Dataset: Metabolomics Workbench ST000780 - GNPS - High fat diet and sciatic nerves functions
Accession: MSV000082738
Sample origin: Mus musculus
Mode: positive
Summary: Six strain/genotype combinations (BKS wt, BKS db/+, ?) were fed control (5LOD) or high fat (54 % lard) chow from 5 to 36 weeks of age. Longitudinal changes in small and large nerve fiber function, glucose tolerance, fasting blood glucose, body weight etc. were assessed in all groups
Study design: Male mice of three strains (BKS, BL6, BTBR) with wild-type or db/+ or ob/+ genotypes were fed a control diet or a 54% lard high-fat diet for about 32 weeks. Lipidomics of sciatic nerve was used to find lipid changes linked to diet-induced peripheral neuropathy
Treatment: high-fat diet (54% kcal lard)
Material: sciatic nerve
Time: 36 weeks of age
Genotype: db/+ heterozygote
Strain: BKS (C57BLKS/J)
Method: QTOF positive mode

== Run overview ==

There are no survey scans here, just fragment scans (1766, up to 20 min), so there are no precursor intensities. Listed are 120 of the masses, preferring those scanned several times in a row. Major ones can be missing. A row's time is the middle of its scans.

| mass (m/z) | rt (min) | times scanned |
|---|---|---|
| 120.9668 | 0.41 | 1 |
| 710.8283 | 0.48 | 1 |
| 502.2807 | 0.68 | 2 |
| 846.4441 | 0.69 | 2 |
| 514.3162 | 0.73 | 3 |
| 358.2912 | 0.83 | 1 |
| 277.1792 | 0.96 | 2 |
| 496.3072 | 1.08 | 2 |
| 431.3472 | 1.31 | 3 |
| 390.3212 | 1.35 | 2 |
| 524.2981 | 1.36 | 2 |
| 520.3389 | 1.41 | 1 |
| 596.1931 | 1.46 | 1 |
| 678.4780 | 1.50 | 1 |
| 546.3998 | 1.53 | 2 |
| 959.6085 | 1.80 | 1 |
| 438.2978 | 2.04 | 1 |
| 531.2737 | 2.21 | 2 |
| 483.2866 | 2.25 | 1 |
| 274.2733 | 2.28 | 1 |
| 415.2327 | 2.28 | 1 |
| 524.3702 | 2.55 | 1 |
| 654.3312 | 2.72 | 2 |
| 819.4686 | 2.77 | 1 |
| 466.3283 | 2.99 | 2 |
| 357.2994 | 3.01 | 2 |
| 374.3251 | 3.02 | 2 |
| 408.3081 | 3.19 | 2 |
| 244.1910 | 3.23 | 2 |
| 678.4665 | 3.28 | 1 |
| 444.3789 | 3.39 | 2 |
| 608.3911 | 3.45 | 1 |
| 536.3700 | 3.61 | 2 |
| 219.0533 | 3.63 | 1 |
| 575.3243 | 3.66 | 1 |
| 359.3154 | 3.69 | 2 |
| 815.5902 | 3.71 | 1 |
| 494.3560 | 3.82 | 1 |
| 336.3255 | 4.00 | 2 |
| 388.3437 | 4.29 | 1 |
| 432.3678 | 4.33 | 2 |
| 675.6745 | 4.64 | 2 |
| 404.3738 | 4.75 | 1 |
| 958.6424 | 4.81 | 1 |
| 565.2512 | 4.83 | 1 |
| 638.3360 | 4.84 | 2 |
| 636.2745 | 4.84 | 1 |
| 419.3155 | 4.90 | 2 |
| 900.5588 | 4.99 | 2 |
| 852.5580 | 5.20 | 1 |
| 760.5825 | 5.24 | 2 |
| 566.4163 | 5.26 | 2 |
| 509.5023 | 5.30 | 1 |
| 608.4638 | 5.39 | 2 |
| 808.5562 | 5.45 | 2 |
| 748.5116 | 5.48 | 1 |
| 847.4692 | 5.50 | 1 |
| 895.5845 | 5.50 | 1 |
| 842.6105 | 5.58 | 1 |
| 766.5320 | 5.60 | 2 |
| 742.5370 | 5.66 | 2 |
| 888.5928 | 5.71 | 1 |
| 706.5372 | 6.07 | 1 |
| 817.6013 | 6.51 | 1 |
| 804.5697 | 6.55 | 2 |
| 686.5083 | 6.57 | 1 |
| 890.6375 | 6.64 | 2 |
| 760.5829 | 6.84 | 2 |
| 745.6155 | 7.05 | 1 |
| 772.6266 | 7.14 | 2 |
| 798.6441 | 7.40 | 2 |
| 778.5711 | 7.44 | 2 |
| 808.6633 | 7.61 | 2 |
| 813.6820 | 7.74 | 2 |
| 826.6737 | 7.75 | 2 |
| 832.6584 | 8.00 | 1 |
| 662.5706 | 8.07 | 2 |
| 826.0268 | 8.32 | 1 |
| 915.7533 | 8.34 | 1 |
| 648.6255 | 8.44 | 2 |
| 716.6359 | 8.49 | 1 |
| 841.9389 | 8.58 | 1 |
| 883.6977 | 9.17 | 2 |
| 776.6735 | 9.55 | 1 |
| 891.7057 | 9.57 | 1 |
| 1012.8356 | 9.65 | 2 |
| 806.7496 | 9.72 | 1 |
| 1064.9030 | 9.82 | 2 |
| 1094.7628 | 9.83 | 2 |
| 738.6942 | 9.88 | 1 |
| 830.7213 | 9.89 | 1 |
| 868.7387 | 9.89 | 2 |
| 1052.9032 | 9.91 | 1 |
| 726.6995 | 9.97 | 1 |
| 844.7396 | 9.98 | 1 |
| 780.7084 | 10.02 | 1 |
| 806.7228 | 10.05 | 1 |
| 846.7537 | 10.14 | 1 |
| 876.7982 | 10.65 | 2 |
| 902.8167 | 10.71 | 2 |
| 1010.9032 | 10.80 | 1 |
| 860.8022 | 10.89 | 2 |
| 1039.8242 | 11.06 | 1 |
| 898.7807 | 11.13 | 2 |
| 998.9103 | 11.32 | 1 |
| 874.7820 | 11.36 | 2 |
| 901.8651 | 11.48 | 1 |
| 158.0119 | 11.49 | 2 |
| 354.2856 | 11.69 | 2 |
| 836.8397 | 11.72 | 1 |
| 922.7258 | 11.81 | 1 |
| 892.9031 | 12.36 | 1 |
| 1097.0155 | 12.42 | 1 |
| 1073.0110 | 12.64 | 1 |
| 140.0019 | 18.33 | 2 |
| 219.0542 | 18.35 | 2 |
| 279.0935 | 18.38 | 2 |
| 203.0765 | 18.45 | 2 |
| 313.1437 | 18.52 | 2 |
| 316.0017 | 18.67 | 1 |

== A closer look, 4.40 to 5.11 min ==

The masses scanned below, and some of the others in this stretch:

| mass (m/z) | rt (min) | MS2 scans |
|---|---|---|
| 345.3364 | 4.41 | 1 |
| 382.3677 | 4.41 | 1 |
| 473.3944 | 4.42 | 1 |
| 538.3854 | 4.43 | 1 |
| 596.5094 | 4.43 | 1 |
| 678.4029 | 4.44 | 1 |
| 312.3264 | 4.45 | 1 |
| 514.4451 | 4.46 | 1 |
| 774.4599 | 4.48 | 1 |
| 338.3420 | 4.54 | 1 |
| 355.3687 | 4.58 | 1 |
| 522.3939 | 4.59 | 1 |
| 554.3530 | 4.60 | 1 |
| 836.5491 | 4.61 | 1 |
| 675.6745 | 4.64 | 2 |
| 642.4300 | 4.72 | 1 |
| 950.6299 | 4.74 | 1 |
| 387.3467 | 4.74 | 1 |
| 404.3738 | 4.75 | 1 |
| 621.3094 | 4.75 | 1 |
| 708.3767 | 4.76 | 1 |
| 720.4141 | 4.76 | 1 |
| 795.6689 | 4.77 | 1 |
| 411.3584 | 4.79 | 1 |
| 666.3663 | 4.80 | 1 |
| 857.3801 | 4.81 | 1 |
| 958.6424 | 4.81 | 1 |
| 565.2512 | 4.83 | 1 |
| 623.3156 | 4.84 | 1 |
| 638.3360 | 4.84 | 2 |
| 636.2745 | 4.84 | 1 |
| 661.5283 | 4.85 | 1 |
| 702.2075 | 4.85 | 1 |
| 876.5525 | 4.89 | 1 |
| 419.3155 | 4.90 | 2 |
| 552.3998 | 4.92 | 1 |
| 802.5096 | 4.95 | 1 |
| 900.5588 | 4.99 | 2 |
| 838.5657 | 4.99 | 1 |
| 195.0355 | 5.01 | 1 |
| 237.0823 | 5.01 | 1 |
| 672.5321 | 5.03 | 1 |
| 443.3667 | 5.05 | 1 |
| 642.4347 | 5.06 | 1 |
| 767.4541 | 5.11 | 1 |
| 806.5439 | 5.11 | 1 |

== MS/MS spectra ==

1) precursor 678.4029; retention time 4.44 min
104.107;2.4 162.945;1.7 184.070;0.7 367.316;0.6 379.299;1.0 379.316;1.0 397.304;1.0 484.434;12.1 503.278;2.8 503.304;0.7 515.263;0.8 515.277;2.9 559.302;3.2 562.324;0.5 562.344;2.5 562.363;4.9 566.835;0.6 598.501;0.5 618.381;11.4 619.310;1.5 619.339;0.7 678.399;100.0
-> Precursor loses C2H4O2 to 618.381. Fragments with one fitting formula: 104.107 C5H14NO+. Often a marker: 104.107 (choline); isomers are possible.

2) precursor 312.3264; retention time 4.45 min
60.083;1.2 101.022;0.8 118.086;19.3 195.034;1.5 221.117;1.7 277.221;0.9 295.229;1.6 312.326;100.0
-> Tentative composition C20H42NO+. The call may need more than this one scan.

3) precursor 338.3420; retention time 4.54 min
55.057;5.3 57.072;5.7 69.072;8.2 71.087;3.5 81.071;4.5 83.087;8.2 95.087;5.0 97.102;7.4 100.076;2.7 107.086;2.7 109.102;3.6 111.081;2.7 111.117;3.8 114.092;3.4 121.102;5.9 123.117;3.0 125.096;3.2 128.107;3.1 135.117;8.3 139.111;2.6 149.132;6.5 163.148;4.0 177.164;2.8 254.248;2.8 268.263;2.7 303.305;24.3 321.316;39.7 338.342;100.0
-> Lipid FA 22:1 amide (C22H43NO, [M+H]+), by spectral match. The chain is known only by its carbons and double bonds.
Peak formulas, by exact mass:
  338.342 = C22H44NO+ precursor
  321.316 = C22H41O+
  303.305 = C22H39+
  254.248 = C16H32NO+
  177.164 = C13H21+
  163.148 = C12H19+
  149.132 = C11H17+
  139.111 = C9H15O+
  135.117 = C10H15+
  128.107 = C7H14NO+
  125.096 = C8H13O+
  123.117 = C9H15+
  121.102 = C9H13+
  114.092 = C6H12NO+
  111.117 = C8H15+
  111.081 = C7H11O+
  109.102 = C8H13+
  107.086 = C8H11+
  100.076 = C5H10NO+
  97.102 = C7H13+
  95.087 = C7H11+
  83.087 = C6H11+
  81.071 = C6H9+

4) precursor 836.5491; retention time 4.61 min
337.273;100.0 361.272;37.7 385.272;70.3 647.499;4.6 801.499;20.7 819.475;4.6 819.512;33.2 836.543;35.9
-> Tentative composition C46H79NO10P+.
Peak formulas, by exact mass:
  836.543 = C46H79NO10P+ precursor
  819.512 = C46H76O10P+
  361.272 = C23H37O3+
  337.273 = C21H37O3+

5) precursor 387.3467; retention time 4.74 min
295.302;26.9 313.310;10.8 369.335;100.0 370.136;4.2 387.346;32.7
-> Composition C23H47O4+; not identified further. Likely class: Glycerolipids.
Peak formulas, by exact mass:
  387.346 = C23H47O4+ precursor
  369.335 = C23H45O3+
  313.310 = C20H41O2+
  295.302 = C20H39O+

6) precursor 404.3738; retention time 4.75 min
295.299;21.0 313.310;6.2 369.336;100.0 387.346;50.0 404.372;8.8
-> Tentatively the lipid MG 20:0 (C23H46O4, [M+NH4]+).
Peak formulas, by exact mass:
  404.372 = C23H50NO4+ precursor
  387.346 = C23H47O4+
  369.336 = C23H45O3+
  313.310 = C20H41O2+
  295.299 = C20H39O+

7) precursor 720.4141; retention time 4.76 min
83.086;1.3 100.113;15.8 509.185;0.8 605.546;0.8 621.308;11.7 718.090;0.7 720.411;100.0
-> Fragments with one fitting formula: 100.113 C6H14N+, 83.086 C6H11+. Tentative formulas, best first: C35H62NO14+, score 0.16.

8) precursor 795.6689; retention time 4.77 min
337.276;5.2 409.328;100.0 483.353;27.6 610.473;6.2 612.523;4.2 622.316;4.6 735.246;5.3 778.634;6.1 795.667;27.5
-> Appears at about the same time as scan 6, and the two masses fit one molecule, C23H46O4, as [M+NH4]+ there and [2M+Na]+ here. The ion is then C46H92NaO8+.
Peak formulas, by exact mass:
  795.667 = C46H92NaO8+ precursor
  409.328 = C23H46NaO4+
  337.276 = C21H37O3+

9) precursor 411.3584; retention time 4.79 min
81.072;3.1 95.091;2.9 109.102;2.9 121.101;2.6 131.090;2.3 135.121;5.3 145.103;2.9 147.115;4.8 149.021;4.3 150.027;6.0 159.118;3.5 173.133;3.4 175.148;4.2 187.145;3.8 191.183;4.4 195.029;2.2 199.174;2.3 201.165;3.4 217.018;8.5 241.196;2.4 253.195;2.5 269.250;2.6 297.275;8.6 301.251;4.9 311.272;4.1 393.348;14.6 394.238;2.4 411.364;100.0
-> Precursor loses H2O to 393.348. Fragments with one fitting formula: 173.133 C13H17+, 159.118 C12H15+, 121.101 C9H13+, 109.102 C8H13+.

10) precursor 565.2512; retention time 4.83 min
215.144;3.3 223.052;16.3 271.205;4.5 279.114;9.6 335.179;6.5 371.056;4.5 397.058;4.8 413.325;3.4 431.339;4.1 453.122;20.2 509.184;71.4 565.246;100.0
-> Tentative composition C29H43O7P2+.
Peak formulas, by exact mass:
  565.246 = C29H43O7P2+ precursor
  509.184 = C25H35O7P2+
  453.122 = C21H27O7P2+
  397.058 = C17H19O7P2+
  271.205 = C19H27O+
  223.052 = C11H12O3P+
  215.144 = C15H19O+

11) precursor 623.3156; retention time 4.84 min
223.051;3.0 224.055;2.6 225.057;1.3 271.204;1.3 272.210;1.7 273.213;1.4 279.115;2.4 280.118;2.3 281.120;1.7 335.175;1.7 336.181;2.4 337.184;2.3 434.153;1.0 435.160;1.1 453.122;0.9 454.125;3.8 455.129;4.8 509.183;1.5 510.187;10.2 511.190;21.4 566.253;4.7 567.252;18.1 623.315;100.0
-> Tentative composition C33H51O7P2+. The selected precursor is its M+2 isotope peak.

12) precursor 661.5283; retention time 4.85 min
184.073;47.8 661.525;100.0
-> Lipid: SM 31:1;O2 (C36H73N2O6P, [M+H]+).
Peak formulas, by exact mass:
  661.525 = C36H74N2O6P+ precursor
  184.073 = C5H15NO4P+

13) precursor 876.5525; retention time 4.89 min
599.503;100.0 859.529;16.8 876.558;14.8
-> Likely formula C45H79O13P ([M+NH4]+, ion C45H83NO13P+).
Peak formulas, by exact mass:
  876.558 = C45H83NO13P+ precursor
  859.529 = C45H80O13P+
  599.503 = C39H67O4+

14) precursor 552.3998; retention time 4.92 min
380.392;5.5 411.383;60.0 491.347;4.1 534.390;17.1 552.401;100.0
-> lysophosphatidylethanolamine; LPE 23:0; C28H58NO7P; [M+H]+. Branching and the place of the chain on the backbone are not determined.
Peak formulas, by exact mass:
  552.401 = C28H59NO7P+ precursor
  534.390 = C28H57NO6P+
  491.347 = C26H52O6P+
  411.383 = C26H51O3+
  380.392 = C25H50NO+

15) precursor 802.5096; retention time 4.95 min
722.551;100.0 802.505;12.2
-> Tentatively the lipid SHexCer 34:1;O2 (C40H77NO11S, [M+Na]+).
Peak formulas, by exact mass:
  802.505 = C40H77NNaO11S+ precursor
  722.551 = C40H77NNaO8+

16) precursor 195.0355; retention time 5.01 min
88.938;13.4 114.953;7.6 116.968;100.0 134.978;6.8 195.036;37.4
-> Reads as inorganic or metal-containing ion.

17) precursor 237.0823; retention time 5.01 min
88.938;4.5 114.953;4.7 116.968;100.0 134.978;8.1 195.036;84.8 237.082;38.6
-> Reads as inorganic or metal-containing ion.

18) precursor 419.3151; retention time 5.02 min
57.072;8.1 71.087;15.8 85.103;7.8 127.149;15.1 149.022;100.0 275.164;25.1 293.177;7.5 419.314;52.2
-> Tentative composition C26H43O4+. The call may need more than this one scan.

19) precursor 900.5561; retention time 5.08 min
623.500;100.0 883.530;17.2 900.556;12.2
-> Likely formula C47H79O13P ([M+NH4]+, ion C47H83NO13P+). Likely class: Glycerophospholipids.
Peak formulas, by exact mass:
  900.556 = C47H83NO13P+ precursor
  883.530 = C47H80O13P+

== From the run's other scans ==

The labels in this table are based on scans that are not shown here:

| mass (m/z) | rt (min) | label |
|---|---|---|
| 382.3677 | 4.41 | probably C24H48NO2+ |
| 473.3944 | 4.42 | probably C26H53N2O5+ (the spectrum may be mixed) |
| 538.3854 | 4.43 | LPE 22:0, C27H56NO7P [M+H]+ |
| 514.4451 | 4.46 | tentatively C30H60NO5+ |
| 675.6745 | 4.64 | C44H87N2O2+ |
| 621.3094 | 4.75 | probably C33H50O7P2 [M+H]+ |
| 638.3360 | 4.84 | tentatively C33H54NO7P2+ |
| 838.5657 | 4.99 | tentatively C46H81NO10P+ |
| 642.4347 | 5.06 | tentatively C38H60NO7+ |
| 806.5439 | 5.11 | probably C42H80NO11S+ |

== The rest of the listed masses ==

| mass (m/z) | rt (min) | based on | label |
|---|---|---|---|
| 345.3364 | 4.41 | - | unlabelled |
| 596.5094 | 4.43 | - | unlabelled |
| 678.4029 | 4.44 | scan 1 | unlabelled |
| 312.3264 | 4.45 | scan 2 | tentatively C20H42NO+ |
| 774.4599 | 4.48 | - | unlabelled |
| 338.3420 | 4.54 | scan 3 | putatively FA 22:1 amide, C22H43NO [M+H]+, usually a lab contaminant |
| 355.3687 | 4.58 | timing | probably [M+NH4]+ of the molecule that gives 338.3420 (putatively FA 22:1 amide), usually a lab contaminant |
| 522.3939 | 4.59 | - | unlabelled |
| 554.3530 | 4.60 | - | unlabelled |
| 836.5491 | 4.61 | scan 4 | tentatively C46H79NO10P+ |
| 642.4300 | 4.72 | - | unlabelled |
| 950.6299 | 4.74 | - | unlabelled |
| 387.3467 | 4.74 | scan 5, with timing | probably [M+H]+ of the molecule that gives 404.3738 (tentatively MG 20:0) |
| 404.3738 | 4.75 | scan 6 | tentatively MG 20:0, C23H46O4 [M+NH4]+ |
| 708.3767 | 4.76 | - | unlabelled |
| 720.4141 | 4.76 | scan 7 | unlabelled |
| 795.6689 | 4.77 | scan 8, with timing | probably [2M+Na]+ of the molecule that gives 404.3738 (tentatively MG 20:0) |
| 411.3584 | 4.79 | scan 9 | unlabelled |
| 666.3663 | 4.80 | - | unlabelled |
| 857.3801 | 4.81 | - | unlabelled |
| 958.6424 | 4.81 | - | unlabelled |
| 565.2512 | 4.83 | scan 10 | tentatively C29H43O7P2+ |
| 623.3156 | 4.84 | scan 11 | perhaps an isotope peak of C33H51O7P2+ |
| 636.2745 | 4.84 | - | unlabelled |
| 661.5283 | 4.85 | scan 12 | SM 31:1;O2, C36H73N2O6P [M+H]+ |
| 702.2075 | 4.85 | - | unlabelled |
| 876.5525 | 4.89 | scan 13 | probably C45H79O13P [M+NH4]+ |
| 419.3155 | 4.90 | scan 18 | tentatively C26H43O4+ |
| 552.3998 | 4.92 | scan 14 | LPE 23:0, C28H58NO7P [M+H]+ |
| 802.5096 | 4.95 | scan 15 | tentatively SHexCer 34:1;O2, C40H77NO11S [M+Na]+ |
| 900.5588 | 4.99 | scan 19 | probably C47H79O13P [M+NH4]+ |
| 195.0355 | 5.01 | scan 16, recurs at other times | probably an inorganic or metal-containing ion (perhaps background, or a peak's tail) |
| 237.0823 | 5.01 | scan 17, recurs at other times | probably an inorganic or metal-containing ion (perhaps background, or a peak's tail) |
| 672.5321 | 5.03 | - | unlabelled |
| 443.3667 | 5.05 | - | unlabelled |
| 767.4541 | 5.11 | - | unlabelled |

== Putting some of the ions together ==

- At 4.54 min, 2 masses probably come from one molecule, putatively FA 22:1 amide (C22H43NO), usually a lab contaminant: 338.3420 [M+H]+ and 355.3687 [M+NH4]+.
- At 4.75 min, 3 masses probably come from one molecule, tentatively MG 20:0 (C23H46O4): 404.3738 [M+NH4]+, 387.3467 [M+H]+ and 795.6689 [2M+Na]+.